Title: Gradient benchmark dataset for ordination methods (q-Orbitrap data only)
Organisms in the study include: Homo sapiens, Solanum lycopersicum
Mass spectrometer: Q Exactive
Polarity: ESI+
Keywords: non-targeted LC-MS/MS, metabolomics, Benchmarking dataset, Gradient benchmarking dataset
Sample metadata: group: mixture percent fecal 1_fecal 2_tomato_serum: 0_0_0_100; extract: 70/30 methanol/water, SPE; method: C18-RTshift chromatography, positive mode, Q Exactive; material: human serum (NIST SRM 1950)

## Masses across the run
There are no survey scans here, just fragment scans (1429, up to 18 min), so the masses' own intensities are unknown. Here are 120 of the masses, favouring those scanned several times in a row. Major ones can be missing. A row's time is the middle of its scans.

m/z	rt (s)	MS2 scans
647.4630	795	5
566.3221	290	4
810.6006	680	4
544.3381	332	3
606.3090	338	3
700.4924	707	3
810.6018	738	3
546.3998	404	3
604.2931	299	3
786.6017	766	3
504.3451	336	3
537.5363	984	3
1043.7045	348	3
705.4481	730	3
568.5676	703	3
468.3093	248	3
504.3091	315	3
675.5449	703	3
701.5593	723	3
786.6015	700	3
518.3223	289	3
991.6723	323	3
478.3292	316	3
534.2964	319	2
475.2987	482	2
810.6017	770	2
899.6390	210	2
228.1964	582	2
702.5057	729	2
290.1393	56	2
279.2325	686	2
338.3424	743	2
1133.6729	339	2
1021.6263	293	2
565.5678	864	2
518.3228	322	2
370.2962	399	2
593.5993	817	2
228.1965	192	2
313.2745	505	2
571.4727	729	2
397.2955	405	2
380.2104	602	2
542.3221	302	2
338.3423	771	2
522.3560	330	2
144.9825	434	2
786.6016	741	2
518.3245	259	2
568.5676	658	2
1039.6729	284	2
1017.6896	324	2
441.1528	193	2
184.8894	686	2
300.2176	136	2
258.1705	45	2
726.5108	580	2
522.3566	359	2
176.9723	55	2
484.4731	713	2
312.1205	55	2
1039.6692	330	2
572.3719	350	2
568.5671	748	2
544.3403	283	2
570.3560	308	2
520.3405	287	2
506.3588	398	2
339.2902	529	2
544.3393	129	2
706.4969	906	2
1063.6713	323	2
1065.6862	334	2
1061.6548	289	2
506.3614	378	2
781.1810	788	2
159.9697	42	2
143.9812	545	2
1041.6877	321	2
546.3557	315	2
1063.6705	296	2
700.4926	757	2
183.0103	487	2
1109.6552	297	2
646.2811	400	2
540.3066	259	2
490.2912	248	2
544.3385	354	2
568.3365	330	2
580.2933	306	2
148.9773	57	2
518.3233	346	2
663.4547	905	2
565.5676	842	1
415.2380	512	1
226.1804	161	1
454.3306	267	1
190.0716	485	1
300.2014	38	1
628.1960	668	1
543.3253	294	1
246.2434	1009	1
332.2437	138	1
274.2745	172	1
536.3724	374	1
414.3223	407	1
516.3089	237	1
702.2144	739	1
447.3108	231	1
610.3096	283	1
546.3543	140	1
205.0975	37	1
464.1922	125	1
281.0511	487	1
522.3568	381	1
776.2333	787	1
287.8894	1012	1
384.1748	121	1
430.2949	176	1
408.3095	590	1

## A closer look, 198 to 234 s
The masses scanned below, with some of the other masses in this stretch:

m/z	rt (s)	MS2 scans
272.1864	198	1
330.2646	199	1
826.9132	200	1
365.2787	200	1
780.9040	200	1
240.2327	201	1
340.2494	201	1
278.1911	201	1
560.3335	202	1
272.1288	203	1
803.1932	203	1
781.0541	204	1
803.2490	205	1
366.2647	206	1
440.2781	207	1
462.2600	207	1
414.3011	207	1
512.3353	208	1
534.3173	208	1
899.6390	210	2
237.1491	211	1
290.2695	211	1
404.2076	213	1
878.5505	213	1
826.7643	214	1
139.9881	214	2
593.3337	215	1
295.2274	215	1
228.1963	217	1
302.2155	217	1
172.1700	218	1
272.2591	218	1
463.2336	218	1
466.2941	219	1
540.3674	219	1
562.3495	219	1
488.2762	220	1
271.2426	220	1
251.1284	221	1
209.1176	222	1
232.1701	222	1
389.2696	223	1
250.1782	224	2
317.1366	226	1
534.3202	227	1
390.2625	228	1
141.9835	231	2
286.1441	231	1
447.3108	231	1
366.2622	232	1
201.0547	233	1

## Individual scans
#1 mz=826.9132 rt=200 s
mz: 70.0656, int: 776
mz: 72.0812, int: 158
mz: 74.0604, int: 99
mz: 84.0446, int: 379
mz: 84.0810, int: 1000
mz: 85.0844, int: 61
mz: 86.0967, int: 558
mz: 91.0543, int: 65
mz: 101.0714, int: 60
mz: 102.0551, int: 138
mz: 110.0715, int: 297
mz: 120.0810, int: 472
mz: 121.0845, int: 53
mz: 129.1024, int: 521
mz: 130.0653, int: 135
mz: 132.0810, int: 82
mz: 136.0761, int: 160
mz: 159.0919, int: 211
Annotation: Small ions: 159.0919 C10H11N2+, 136.0761 C8H10NO+, 132.0810 C9H10N+, 130.0653 C9H8N+, 129.1024 C6H13N2O+, 120.0810 C8H10N+, 110.0715 C5H8N3+, 102.0551 C4H8NO2+, 101.0714 C4H9N2O+, 91.0543 C7H7+, 86.0967 C5H12N+, 84.0810 C5H10N+, 84.0446 C4H6NO+, 74.0604 C3H8NO+, 72.0812 C4H10N+, 70.0656 C4H8N+. Possible markers: 159.0919 (tryptophan immonium), 136.0761 (tyrosine immonium), 120.0810 (phenylalanine immonium).

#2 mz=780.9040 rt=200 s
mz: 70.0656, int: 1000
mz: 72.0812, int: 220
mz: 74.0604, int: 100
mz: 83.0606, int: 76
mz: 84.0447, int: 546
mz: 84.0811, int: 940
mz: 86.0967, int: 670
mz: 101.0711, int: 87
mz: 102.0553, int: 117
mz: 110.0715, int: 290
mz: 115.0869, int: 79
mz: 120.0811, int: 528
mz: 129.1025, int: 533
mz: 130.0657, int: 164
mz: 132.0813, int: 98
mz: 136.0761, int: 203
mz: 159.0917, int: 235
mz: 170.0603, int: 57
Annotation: Small ions: 159.0917 C10H11N2+, 136.0761 C8H10NO+, 132.0813 C9H10N+, 130.0657 C9H8N+, 129.1025 C6H13N2O+, 120.0811 C8H10N+, 115.0869 C5H11N2O+, 110.0715 C5H8N3+, 102.0553 C4H8NO2+, 101.0711 C4H9N2O+, 86.0967 C5H12N+, 84.0811 C5H10N+, 84.0447 C4H6NO+, 83.0606 C4H7N2+, 74.0604 C3H8NO+, 72.0812 C4H10N+, 70.0656 C4H8N+. Possible markers: 159.0917 (tryptophan immonium), 136.0761 (tyrosine immonium), 130.0657 (indole methylene).

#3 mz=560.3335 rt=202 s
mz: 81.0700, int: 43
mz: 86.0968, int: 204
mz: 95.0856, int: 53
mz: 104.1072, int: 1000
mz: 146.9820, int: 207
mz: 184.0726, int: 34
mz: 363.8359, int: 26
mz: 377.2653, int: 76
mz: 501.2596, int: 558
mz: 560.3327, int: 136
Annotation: Likely the lipid LPC 18:1;O (C26H52NO8P, [M+Na]+). Confidence 0.88.
Assigned peaks: 560.3327: precursor; 501.2596: C23H43NaO8P+ (C3H9N lost); 146.9820: C2H5NaO4P+; 104.1072: C5H14NO+; 95.0856: C7H11+; 86.0968: C5H12N+; 81.0700: C6H9+

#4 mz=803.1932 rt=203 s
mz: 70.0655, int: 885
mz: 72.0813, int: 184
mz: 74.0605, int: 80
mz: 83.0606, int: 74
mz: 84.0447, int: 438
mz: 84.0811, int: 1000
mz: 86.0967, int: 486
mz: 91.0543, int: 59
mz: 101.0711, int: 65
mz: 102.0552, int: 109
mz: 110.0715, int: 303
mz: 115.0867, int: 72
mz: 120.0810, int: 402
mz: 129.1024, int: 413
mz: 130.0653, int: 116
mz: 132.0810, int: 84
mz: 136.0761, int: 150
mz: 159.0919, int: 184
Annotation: Small ions: 159.0919 C10H11N2+, 136.0761 C8H10NO+, 132.0810 C9H10N+, 130.0653 C9H8N+, 129.1024 C6H13N2O+, 120.0810 C8H10N+, 115.0867 C5H11N2O+, 110.0715 C5H8N3+, 102.0552 C4H8NO2+, 101.0711 C4H9N2O+, 91.0543 C7H7+, 86.0967 C5H12N+, 84.0811 C5H10N+, 84.0447 C4H6NO+, 83.0606 C4H7N2+, 74.0605 C3H8NO+, 72.0813 C4H10N+, 70.0655 C4H8N+. Possible markers: 159.0919 (tryptophan immonium), 136.0761 (tyrosine immonium), 120.0810 (phenylalanine immonium).

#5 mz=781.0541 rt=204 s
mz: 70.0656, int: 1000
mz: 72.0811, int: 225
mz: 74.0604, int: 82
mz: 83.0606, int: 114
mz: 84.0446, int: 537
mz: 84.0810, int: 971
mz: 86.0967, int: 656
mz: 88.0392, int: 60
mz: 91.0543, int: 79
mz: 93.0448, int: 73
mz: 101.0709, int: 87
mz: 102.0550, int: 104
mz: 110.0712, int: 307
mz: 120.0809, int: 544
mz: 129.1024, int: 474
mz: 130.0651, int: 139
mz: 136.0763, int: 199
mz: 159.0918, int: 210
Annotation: Small ions: 159.0918 C10H11N2+, 136.0763 C8H10NO+, 130.0651 C9H8N+, 129.1024 C6H13N2O+, 120.0809 C8H10N+, 110.0712 C5H8N3+, 102.0550 C4H8NO2+, 101.0709 C4H9N2O+, 93.0448 C5H5N2+, 91.0543 C7H7+, 88.0392 C3H6NO2+, 86.0967 C5H12N+, 84.0810 C5H10N+, 84.0446 C4H6NO+, 83.0606 C4H7N2+, 74.0604 C3H8NO+, 72.0811 C4H10N+, 70.0656 C4H8N+. Possible markers: 159.0918 (tryptophan immonium), 136.0763 (tyrosine immonium), 120.0809 (phenylalanine immonium).

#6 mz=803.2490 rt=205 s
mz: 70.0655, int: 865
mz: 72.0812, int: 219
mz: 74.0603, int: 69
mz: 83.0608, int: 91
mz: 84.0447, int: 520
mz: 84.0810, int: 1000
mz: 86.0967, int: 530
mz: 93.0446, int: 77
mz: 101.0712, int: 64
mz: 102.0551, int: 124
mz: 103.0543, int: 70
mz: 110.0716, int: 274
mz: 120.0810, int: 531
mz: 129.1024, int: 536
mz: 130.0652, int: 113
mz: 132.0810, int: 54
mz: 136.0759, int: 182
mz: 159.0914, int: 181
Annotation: Small ions: 159.0914 C10H11N2+, 136.0759 C8H10NO+, 132.0810 C9H10N+, 130.0652 C9H8N+, 129.1024 C6H13N2O+, 120.0810 C8H10N+, 110.0716 C5H8N3+, 103.0543 C8H7+, 102.0551 C4H8NO2+, 101.0712 C4H9N2O+, 93.0446 C5H5N2+, 86.0967 C5H12N+, 84.0810 C5H10N+, 84.0447 C4H6NO+, 83.0608 C4H7N2+, 74.0603 C3H8NO+, 72.0812 C4H10N+, 70.0655 C4H8N+. Possible markers: 159.0914 (tryptophan immonium), 136.0759 (tyrosine immonium), 120.0810 (phenylalanine immonium).

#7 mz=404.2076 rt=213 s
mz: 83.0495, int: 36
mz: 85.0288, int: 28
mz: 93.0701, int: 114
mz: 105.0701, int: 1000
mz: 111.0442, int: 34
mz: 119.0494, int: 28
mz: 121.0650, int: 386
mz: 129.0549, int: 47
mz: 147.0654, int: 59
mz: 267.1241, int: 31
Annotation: Ion C22H30NO6+, likely [M+NH4]+ of C22H26O6; structure open. Confidence 0.97.
Ranked candidates for C22H26O6 [M+NH4]+: Cc1ccc(C2OC3COC(c4ccc(C)cc4)OC3C(C(O)CO)O2)cc1 0.29; Cc1ccc(C2OCC(C(O)C(O)C3COC(c4ccc(C)cc4)O3)O2)cc1 0.09; Cc1ccccc1C1OC2COC(c3ccccc3C)OC2C(C(O)CO)O1 0.04; Cc1ccc(C2OCC(C3OC(c4ccc(C)cc4)OC3C(O)CO)O2)cc1 0.03; other 0.55
Assigned peaks: 147.0654: C6H11O4+; 129.0549: C6H9O3+; 121.0650: C8H9O+; 105.0701: C8H9+; 93.0701: C7H9+

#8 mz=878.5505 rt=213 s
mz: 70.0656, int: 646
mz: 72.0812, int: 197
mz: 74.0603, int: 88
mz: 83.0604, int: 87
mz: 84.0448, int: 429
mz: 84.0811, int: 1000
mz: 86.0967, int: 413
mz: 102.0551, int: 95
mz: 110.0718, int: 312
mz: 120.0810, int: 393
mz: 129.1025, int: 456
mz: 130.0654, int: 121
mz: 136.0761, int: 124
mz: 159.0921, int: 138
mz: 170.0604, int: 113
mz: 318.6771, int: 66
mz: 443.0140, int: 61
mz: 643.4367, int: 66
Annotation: Small ions: 159.0921 C10H11N2+, 136.0761 C8H10NO+, 130.0654 C9H8N+, 129.1025 C6H13N2O+, 120.0810 C8H10N+, 110.0718 C5H8N3+, 102.0551 C4H8NO2+, 86.0967 C5H12N+, 84.0811 C5H10N+, 84.0448 C4H6NO+, 83.0604 C4H7N2+, 74.0603 C3H8NO+, 72.0812 C4H10N+, 70.0656 C4H8N+. Possible markers: 120.0810 (phenylalanine immonium), 110.0718 (histidine immonium), 86.0967 (leucine or isoleucine immonium).

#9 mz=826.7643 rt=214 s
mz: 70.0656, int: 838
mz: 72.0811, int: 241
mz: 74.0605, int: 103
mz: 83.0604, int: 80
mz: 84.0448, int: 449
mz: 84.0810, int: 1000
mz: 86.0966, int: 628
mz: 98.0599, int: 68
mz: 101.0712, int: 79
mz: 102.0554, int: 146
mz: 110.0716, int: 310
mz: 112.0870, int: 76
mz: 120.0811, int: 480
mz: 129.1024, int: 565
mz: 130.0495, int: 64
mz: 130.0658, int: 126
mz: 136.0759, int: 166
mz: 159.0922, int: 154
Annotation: Small ions: 159.0922 C10H11N2+, 136.0759 C8H10NO+, 130.0658 C9H8N+, 130.0495 C5H8NO3+, 129.1024 C6H13N2O+, 120.0811 C8H10N+, 112.0870 C5H10N3+, 110.0716 C5H8N3+, 102.0554 C4H8NO2+, 101.0712 C4H9N2O+, 98.0599 C5H8NO+, 86.0966 C5H12N+, 84.0810 C5H10N+, 84.0448 C4H6NO+, 83.0604 C4H7N2+, 74.0605 C3H8NO+, 72.0811 C4H10N+, 70.0656 C4H8N+. Possible markers: 159.0922 (tryptophan immonium), 136.0759 (tyrosine immonium), 120.0811 (phenylalanine immonium).

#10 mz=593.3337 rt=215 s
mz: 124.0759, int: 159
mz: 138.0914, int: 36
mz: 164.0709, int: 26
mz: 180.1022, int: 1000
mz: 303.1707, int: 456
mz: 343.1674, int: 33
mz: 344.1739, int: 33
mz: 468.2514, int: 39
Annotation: Ion C33H45N4O6+, likely [M+H]+ of C33H44N4O6; structure open. Confidence 0.98. Class: Tetrapyrroles and derivatives.
Ranked candidates for C33H44N4O6 [M+H]+: Urobilinogen, CCC1=C(C)C(Cc2[nH]c(Cc3[nH]c(CC4NC(=O)C(C)=C4CC)c(C)c3CCC(=O)O)c(CCC(=O)O)c2C)NC1=O 0.62; CCC1=C(C)C(Cc2[nH]c(Cc3[nH]c(CC4NC(=O)C(CC)=C4C)c(C)c3CCC(=O)O)c(CCC(=O)O)c2C)NC1=O 0.06; other 0.32
Assigned peaks: 303.1707: C17H23N2O3+; 180.1022: C10H14NO2+; 124.0759: C7H10NO+

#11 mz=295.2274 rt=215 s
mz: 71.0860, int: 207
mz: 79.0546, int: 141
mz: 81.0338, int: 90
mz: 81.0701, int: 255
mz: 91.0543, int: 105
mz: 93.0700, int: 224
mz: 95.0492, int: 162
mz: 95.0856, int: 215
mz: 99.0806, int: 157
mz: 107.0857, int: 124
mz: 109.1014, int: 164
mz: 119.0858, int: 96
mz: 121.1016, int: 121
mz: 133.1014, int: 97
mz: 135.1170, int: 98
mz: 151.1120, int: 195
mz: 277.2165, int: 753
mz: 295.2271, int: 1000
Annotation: The ion is C18H31O3+. Confidence 1.00.
Assigned peaks: 295.2271: precursor; 277.2165: C18H29O2+ (H2O lost); 151.1120: C10H15O+; 135.1170: C10H15+; 133.1014: C10H13+; 121.1016: C9H13+; 119.0858: C9H11+; 109.1014: C8H13+; 107.0857: C8H11+; 99.0806: C6H11O+; 95.0856: C7H11+; 95.0492: C6H7O+; 93.0700: C7H9+; 91.0543: C7H7+; 81.0701: C6H9+; 81.0338: C5H5O+; 79.0546: C6H7+; 71.0860: C5H11+

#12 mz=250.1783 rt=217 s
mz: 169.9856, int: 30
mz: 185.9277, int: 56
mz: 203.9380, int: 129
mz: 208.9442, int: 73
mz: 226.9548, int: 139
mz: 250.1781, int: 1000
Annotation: The ion is C13H25NNaO2+. This ion alone may not settle the call.

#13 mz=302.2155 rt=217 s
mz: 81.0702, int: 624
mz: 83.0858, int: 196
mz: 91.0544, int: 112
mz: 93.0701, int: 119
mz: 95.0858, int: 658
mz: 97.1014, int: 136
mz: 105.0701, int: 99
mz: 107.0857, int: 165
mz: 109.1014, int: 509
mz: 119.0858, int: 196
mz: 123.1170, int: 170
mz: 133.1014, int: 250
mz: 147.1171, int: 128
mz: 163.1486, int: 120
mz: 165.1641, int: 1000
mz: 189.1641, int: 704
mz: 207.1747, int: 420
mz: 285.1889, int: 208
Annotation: Tentative composition C16H32NO2S+. Confidence 0.81.
Assigned peaks: 285.1889: C16H29O2S+ (NH3 lost); 207.1747: C14H23O+; 189.1641: C14H21+; 165.1641: C12H21+; 163.1486: C12H19+; 147.1171: C11H15+; 133.1014: C10H13+; 123.1170: C9H15+; 119.0858: C9H11+; 109.1014: C8H13+; 107.0857: C8H11+; 105.0701: C8H9+; 97.1014: C7H13+; 95.0858: C7H11+; 93.0701: C7H9+; 91.0544: C7H7+; 83.0858: C6H11+; 81.0702: C6H9+

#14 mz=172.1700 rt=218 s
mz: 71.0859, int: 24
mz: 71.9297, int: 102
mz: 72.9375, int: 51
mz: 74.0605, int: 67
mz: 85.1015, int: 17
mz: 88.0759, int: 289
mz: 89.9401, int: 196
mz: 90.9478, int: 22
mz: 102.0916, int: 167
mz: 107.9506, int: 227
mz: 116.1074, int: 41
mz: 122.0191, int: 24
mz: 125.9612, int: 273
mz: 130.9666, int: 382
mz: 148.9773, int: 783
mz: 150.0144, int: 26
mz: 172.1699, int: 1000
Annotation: Ion C10H22NO+, likely [M+H]+ of C10H21NO; structure open. Some main peaks are unassigned, so the spectrum may be mixed.

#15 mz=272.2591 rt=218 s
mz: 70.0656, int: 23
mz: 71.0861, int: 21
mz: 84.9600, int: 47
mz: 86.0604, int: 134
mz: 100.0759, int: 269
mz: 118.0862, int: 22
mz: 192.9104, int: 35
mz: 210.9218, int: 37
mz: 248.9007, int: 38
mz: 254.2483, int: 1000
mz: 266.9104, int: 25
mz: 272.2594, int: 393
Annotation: Ion C16H34NO2+, likely [M+H]+ of C16H33NO2; structure open. Confidence 0.79.
Ranked candidates for C16H33NO2 [M+H]+: CCCCCCCCCCCCN1CCOC(O)C1 (in silico) 0.11; other 0.89
Assigned peaks: 272.2594: precursor; 254.2483: C16H32NO+ (H2O lost); 100.0759: C5H10NO+; 86.0604: C4H8NO+

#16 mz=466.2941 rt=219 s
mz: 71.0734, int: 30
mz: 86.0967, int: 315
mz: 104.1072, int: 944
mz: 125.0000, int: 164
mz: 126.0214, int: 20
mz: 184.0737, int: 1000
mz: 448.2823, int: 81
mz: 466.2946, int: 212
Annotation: LPC 14:1, C22H44NO7P, [M+H]+; lysophosphatidylcholine by its class-specific fragments.
Assigned peaks: 466.2946: precursor; 448.2823: C22H43NO6P+ (H2O lost); 184.0737: C5H15NO4P+; 125.0000: C2H6O4P+; 104.1072: C5H14NO+; 86.0967: C5H12N+

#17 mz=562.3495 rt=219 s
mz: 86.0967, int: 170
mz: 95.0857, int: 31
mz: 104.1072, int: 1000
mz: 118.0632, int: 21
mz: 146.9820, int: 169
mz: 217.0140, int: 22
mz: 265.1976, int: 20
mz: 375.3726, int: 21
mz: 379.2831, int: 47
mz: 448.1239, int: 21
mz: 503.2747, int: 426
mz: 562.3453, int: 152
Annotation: Tentatively the lipid LPC 18:0;O (C26H54NO8P, [M+Na]+). Confidence 0.89.
Assigned peaks: 562.3453: precursor; 503.2747: C23H45NaO8P+ (C3H9N lost); 379.2831: C21H40NaO4+; 146.9820: C2H5NaO4P+; 104.1072: C5H14NO+; 86.0967: C5H12N+

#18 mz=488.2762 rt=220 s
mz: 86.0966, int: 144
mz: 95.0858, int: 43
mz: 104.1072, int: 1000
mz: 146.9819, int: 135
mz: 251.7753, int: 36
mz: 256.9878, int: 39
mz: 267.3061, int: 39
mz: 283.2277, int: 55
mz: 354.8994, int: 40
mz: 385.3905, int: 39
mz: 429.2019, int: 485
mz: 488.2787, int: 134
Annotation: Elutes with scan 16, and the two masses fit one molecule, C22H44NO7P, as [M+H]+ there and [M+Na]+ here. So this ion is probably C22H44NNaO7P+.
Assigned peaks: 488.2787: precursor; 429.2019: C19H35NaO7P+ (C3H9N lost); 283.2277: C17H31O3+; 146.9819: C2H5NaO4P+; 104.1072: C5H14NO+; 95.0858: C7H11+; 86.0966: C5H12N+

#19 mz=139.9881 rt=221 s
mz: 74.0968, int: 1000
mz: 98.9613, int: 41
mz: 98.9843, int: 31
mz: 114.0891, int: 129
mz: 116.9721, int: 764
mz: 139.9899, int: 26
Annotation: Likely inorganic or metal-containing ion. This scan alone may not settle the call. Confidence 0.78.

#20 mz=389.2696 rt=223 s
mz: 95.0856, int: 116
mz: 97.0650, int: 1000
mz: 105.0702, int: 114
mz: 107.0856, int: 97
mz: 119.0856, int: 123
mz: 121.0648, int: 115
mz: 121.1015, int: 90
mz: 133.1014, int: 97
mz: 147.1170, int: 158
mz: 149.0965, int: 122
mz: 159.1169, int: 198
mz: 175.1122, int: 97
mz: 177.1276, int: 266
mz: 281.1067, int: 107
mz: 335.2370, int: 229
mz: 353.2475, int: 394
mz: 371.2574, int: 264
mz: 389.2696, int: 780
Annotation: Likely 7alpha-hydroxy-3-oxochol-4-en-24-oate, CC(CCC(=O)O)C1CCC2C3C(O)CC4=CC(=O)CCC4(C)C3CCC12C or a close isomer (C24H36O4, [M+H]+). Confidence 0.81. Class: Steroids and steroid derivatives.
Ranked candidates for C24H36O4 [M+H]+: 7alpha-hydroxy-3-oxochol-4-en-24-oate, CC(CCC(=O)O)C1CCC2C3C(O)CC4=CC(=O)CCC4(C)C3CCC12C 0.22; 6beta-Hydroxy-3-oxochol-4-en-24-oic Acid, CC(CCC(=O)O)C1CCC2C3CC(O)C4=CC(=O)CCC4(C)C3CCC12C 0.05; CC(CCC(=O)O)C1CCC2C3CCC4=CC(=O)CCC4(C)C3(O)CCC12C 0.04; other 0.69
Assigned peaks: 389.2696: precursor; 371.2574: C24H35O3+ (H2O lost); 353.2475: C24H33O2+ (2 H2O lost); 335.2370: C24H31O+ (3 H2O lost); 177.1276: C12H17O+; 175.1122: C12H15O+; 159.1169: C12H15+; 149.0965: C10H13O+; 147.1170: C11H15+; 133.1014: C10H13+; 121.1015: C9H13+; 121.0648: C8H9O+; 119.0856: C9H11+; 107.0856: C8H11+; 105.0702: C8H9+; 97.0650: C6H9O+; 95.0856: C7H11+

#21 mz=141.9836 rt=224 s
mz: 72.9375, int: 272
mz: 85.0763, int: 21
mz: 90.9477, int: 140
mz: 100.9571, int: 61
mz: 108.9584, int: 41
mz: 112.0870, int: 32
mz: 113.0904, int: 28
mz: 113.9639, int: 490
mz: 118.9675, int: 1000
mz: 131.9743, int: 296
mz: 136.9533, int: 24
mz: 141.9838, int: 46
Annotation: Likely inorganic or metal-containing ion. Confidence 0.80.

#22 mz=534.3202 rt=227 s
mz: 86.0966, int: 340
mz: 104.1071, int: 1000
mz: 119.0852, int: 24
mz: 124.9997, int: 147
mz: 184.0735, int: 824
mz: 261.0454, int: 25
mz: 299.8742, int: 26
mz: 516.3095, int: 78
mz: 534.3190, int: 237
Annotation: Likely the lipid PC 18:2 (C26H48NO8P, [M+H]+). Confidence 0.88.
Assigned peaks: 534.3190: precursor; 516.3095: C26H47NO7P+ (H2O lost); 184.0735: C5H15NO4P+; 124.9997: C2H6O4P+; 104.1071: C5H14NO+; 86.0966: C5H12N+

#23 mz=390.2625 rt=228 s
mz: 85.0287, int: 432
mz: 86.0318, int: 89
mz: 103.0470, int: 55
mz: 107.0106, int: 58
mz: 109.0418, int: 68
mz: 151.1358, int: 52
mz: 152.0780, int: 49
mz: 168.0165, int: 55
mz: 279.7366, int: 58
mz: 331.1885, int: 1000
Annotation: Neutral losses: C3H9N to 331.1885. Small ions: 85.0287 C4H5O2+.

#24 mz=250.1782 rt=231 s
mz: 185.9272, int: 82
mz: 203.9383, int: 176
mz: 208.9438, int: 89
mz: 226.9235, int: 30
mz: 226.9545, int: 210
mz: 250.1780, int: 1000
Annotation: Likely inorganic or metal-containing ion. Confidence 0.80.

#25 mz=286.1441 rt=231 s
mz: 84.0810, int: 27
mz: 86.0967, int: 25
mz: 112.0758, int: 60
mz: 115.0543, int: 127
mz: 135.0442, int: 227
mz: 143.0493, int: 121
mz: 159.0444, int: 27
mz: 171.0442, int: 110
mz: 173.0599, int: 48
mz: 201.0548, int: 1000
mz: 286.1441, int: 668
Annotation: C17H19NO3, seen as [M+H]+. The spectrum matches Piperine, c1(C=CC=CC(=O)N2CCCCC2)ccc2c(c1)OCO2 (MSI level 2). A positional isomer or stereoisomer could give the same spectrum. Class: Alkaloids and derivatives.
Assigned peaks: 286.1441: precursor; 201.0548: C12H9O3+ (C5H11N lost); 173.0599: C11H9O2+; 171.0442: C11H7O2+; 159.0444: C10H7O2+; 143.0493: C10H7O+; 135.0442: C8H7O2+; 115.0543: C9H7+; 112.0758: C6H10NO+; 86.0967: C5H12N+; 84.0810: C5H10N+ tetrahydropyridinium (piperidine type)

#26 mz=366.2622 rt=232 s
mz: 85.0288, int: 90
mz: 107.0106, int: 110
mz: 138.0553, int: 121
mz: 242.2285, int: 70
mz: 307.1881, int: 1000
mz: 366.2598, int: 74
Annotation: Likely the lipid CAR 12:0 (C19H37NO4, [M+Na]+). Confidence 0.81.
Assigned peaks: 366.2598: precursor; 307.1881: C16H28NaO4+ (C3H9N lost); 138.0553: C7H8NO2+; 107.0106: C4H4NaO2+; 85.0288: C4H5O2+

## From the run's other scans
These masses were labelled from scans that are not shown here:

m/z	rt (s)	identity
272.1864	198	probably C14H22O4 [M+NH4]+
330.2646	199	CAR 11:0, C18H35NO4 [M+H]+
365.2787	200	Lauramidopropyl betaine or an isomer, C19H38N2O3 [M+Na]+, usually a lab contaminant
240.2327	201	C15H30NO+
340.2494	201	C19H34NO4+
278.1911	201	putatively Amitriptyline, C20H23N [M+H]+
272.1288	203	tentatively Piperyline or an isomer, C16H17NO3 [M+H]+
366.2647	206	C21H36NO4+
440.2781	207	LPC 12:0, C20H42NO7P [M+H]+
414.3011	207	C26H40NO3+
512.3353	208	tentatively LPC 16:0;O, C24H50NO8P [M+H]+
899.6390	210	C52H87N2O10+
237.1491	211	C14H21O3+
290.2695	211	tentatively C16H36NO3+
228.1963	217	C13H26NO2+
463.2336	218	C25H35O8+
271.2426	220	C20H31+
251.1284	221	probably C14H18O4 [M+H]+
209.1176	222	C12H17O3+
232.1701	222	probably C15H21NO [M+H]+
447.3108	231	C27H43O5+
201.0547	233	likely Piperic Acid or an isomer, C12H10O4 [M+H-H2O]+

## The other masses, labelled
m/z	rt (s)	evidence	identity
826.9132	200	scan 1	not assigned
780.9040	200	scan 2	not assigned
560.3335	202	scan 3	likely LPC 18:1;O, C26H52NO8P [M+Na]+
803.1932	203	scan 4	not assigned
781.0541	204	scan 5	not assigned
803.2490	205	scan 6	not assigned
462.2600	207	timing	probably [M+Na]+ of the molecule that gives 440.2781 (LPC 12:0)
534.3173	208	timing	probably [M+Na]+ of the molecule that gives 512.3353 (tentatively LPC 16:0;O)
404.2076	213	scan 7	probably C22H26O6 [M+NH4]+
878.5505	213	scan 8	not assigned
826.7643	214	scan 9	not assigned
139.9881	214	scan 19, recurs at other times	probably an inorganic or metal-containing ion (perhaps background, or a peak's tail)
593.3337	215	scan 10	probably C33H44N4O6 [M+H]+
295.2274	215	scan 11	C18H31O3+
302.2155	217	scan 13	tentatively C16H32NO2S+
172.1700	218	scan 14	probably C10H21NO [M+H]+ (the spectrum may be mixed)
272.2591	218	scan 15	probably C16H33NO2 [M+H]+
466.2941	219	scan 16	LPC 14:1, C22H44NO7P [M+H]+
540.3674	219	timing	probably [M+H]+ of the molecule that gives 562.3495 (tentatively LPC 18:0;O)
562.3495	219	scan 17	tentatively LPC 18:0;O, C26H54NO8P [M+Na]+
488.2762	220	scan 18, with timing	probably [M+Na]+ of the molecule that gives 466.2941 (LPC 14:1)
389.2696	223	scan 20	likely 7alpha-hydroxy-3-oxochol-4-en-24-oate or an isomer, C24H36O4 [M+H]+
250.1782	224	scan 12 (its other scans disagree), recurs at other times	probably C13H25NNaO2+ (perhaps background, or a peak's tail)
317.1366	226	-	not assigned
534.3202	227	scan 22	likely PC 18:2, C26H48NO8P [M+H]+
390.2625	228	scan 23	not assigned
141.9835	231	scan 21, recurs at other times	probably an inorganic or metal-containing ion (perhaps background, or a peak's tail)
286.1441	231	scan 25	putatively Piperine, C17H19NO3 [M+H]+
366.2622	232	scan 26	likely CAR 12:0, C19H37NO4 [M+Na]+

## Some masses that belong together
- At 207 s, 2 masses probably come from one molecule, LPC 12:0 (C20H42NO7P): 440.2781 [M+H]+ and 462.2600 [M+Na]+.
- At 208 s, 2 masses probably come from one molecule, tentatively LPC 16:0;O (C24H50NO8P): 512.3353 [M+H]+ and 534.3173 [M+Na]+.
- At 219 s, 2 masses probably come from one molecule, LPC 14:1 (C22H44NO7P): 466.2941 [M+H]+ and 488.2762 [M+Na]+.
- At 219 s, 2 masses probably come from one molecule, tentatively LPC 18:0;O (C26H54NO8P): 562.3495 [M+Na]+ and 540.3674 [M+H]+.